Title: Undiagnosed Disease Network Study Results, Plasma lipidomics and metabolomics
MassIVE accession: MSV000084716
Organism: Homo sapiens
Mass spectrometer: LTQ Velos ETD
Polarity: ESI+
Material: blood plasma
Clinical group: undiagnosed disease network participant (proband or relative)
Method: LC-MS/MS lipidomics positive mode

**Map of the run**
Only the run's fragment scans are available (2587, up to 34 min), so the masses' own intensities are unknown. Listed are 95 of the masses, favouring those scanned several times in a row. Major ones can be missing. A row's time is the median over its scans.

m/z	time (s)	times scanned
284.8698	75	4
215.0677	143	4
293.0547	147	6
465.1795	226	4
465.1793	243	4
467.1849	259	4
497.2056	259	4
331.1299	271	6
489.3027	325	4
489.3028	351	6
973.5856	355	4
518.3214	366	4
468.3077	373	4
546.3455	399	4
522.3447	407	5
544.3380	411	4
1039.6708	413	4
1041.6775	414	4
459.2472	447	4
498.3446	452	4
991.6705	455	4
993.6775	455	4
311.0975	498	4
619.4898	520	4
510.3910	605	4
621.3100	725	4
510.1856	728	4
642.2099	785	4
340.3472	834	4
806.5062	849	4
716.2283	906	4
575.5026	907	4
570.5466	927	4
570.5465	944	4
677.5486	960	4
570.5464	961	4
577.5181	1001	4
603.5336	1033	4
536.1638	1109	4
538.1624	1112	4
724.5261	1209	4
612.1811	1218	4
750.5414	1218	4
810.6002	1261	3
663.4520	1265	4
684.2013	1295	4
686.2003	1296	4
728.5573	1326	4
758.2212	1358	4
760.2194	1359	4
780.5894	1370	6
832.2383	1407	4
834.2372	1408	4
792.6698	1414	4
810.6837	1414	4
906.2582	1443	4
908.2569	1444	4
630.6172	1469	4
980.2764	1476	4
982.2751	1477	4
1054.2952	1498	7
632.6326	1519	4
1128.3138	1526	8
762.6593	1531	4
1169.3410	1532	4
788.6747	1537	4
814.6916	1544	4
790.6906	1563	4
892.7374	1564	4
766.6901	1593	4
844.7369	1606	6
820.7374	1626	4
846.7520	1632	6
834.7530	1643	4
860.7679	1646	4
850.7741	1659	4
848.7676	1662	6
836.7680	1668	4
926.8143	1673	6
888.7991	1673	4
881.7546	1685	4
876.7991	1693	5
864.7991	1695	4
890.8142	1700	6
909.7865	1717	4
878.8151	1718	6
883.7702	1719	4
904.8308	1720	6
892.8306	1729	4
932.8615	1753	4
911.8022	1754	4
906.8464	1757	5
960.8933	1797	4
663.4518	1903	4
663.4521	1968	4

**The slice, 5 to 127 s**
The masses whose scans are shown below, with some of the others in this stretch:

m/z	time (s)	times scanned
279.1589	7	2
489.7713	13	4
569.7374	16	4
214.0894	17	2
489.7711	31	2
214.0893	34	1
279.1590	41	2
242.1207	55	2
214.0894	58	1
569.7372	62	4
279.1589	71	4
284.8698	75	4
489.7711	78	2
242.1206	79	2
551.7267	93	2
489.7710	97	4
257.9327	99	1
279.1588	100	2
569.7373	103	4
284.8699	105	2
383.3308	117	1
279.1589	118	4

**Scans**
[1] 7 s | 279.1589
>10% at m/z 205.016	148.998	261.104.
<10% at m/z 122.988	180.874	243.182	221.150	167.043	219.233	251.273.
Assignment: Tentative composition C16H23O4+. A better scan would help confirm this. Much of the strong signal is not assigned to this ion.

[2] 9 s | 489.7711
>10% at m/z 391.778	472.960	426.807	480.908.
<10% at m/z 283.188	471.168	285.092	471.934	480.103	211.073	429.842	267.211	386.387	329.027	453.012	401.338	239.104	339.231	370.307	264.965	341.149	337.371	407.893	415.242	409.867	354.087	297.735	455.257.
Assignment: Likely inorganic or metal-containing ion. A better scan would help confirm this. Confidence 0.78.

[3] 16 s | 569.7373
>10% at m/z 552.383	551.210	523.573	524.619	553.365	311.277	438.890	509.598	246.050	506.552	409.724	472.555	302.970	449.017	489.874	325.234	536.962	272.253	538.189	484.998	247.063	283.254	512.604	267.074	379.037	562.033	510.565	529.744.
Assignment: Likely inorganic or metal-containing ion. A better scan would help confirm this. Confidence 0.77.

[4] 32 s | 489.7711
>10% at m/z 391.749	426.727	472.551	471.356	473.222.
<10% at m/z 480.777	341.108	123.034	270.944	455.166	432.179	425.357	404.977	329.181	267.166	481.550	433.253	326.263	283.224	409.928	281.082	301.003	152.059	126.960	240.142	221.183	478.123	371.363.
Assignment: Likely inorganic or metal-containing ion. A better scan would help confirm this. Confidence 0.78.

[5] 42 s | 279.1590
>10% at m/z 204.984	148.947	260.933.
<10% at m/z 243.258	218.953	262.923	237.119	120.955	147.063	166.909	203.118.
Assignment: Tentative composition C16H23O4+. A better scan would help confirm this. Much of the strong signal is not assigned to this ion.

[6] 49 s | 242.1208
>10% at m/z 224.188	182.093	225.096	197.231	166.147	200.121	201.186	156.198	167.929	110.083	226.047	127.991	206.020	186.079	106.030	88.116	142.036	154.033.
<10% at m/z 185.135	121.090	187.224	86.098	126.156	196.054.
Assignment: Tentative composition C12H20NO2S+. A better scan would help confirm this. Much of the strong signal is not assigned to this ion.

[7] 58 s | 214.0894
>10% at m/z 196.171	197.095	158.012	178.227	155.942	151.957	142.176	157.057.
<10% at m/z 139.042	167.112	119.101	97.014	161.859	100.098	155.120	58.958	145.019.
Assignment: Tentative composition C10H16NO2S+. A better scan would help confirm this. Much of the strong signal is not assigned to this ion.

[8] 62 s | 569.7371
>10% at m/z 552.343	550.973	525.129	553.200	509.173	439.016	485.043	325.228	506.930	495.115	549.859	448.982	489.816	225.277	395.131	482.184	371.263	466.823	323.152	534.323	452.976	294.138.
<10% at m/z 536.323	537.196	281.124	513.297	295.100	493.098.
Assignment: Likely inorganic or metal-containing ion. A better scan would help confirm this. Confidence 0.77.

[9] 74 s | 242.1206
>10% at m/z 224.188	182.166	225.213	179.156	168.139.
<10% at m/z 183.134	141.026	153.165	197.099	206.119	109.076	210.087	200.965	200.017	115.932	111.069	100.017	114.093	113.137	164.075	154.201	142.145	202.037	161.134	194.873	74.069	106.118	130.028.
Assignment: Tentative composition C12H20NO2S+. A better scan would help confirm this. Much of the strong signal is not assigned to this ion.

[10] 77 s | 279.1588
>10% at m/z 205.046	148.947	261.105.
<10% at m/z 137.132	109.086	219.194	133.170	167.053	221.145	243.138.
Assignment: Tentative composition C16H23O4+. A better scan would help confirm this. Much of the strong signal is not assigned to this ion.

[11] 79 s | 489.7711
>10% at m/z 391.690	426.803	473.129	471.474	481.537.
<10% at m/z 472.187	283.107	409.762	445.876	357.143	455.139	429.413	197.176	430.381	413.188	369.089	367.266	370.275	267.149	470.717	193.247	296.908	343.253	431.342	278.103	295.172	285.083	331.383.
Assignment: Likely inorganic or metal-containing ion. A better scan would help confirm this. Confidence 0.78.

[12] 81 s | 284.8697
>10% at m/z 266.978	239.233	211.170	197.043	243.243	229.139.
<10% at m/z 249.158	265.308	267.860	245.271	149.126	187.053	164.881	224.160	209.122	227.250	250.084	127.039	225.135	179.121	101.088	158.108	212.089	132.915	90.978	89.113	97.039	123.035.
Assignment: Likely inorganic or metal-containing ion. A better scan would help confirm this. Confidence 0.78.

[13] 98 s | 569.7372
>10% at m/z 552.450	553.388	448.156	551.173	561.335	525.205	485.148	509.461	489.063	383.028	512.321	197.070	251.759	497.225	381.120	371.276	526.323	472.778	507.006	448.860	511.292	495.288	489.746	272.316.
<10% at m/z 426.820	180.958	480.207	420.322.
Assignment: Likely inorganic or metal-containing ion. A better scan would help confirm this. Confidence 0.77.

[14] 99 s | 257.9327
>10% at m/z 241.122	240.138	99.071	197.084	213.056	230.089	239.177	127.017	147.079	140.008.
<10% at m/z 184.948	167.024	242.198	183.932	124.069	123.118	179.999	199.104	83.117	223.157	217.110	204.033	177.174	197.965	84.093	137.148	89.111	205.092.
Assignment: Likely inorganic or metal-containing ion. A better scan would help confirm this. Confidence 0.78.

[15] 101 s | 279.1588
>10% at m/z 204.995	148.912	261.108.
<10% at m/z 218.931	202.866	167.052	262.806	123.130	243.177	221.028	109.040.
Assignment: Tentative composition C16H23O4+. A better scan would help confirm this. Much of the strong signal is not assigned to this ion.

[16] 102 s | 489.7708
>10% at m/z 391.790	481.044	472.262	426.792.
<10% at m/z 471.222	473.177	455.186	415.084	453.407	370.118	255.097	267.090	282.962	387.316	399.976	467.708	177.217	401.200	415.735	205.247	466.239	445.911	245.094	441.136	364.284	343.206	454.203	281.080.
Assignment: Likely inorganic or metal-containing ion. A better scan would help confirm this. Confidence 0.78.

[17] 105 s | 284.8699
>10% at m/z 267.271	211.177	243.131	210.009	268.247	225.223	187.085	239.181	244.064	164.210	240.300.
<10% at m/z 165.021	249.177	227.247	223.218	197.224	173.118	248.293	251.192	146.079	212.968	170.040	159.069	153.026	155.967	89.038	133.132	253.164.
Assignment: Likely inorganic or metal-containing ion. A better scan would help confirm this. Confidence 0.78.

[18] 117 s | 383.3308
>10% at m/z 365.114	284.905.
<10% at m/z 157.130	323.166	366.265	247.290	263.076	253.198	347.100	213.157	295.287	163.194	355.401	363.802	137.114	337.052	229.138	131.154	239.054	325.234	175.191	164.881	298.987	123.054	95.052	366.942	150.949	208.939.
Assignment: Tentative composition C27H43O+. A better scan would help confirm this. Much of the strong signal is not assigned to this ion.

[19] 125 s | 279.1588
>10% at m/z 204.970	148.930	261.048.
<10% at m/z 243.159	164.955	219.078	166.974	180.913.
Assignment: Tentative composition C16H23O4+. A better scan would help confirm this. Much of the strong signal is not assigned to this ion.

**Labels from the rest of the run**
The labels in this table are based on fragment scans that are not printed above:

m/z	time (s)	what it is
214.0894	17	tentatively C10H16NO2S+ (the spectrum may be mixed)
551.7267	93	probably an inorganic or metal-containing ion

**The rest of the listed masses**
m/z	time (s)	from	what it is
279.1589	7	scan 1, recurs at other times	tentatively C16H23O4+ (the spectrum may be mixed) (perhaps background, or a peak's tail)
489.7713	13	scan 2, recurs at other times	probably an inorganic or metal-containing ion (perhaps background, or a peak's tail)
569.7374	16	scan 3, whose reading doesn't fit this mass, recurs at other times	no label (perhaps background, or a peak's tail)
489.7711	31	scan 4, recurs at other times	probably an inorganic or metal-containing ion (perhaps background, or a peak's tail)
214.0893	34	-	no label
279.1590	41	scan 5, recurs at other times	tentatively C16H23O4+ (the spectrum may be mixed) (perhaps background, or a peak's tail)
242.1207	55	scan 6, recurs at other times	tentatively C12H20NO2S+ (the spectrum may be mixed) (perhaps background, or a peak's tail)
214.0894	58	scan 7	tentatively C10H16NO2S+ (the spectrum may be mixed)
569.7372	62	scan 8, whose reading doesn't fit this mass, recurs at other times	no label (perhaps background, or a peak's tail)
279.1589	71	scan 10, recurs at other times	tentatively C16H23O4+ (the spectrum may be mixed) (perhaps background, or a peak's tail)
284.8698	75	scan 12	probably an inorganic or metal-containing ion
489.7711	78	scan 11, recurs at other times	probably an inorganic or metal-containing ion (perhaps background, or a peak's tail)
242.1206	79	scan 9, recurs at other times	tentatively C12H20NO2S+ (the spectrum may be mixed) (perhaps background, or a peak's tail)
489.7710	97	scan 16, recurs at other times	probably an inorganic or metal-containing ion (perhaps background, or a peak's tail)
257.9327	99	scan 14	probably an inorganic or metal-containing ion
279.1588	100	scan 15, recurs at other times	tentatively C16H23O4+ (the spectrum may be mixed) (perhaps background, or a peak's tail)
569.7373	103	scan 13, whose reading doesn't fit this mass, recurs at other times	no label (perhaps background, or a peak's tail)
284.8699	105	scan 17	probably an inorganic or metal-containing ion
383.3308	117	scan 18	tentatively C27H43O+ (the spectrum may be mixed)
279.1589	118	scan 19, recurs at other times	tentatively C16H23O4+ (the spectrum may be mixed) (perhaps background, or a peak's tail)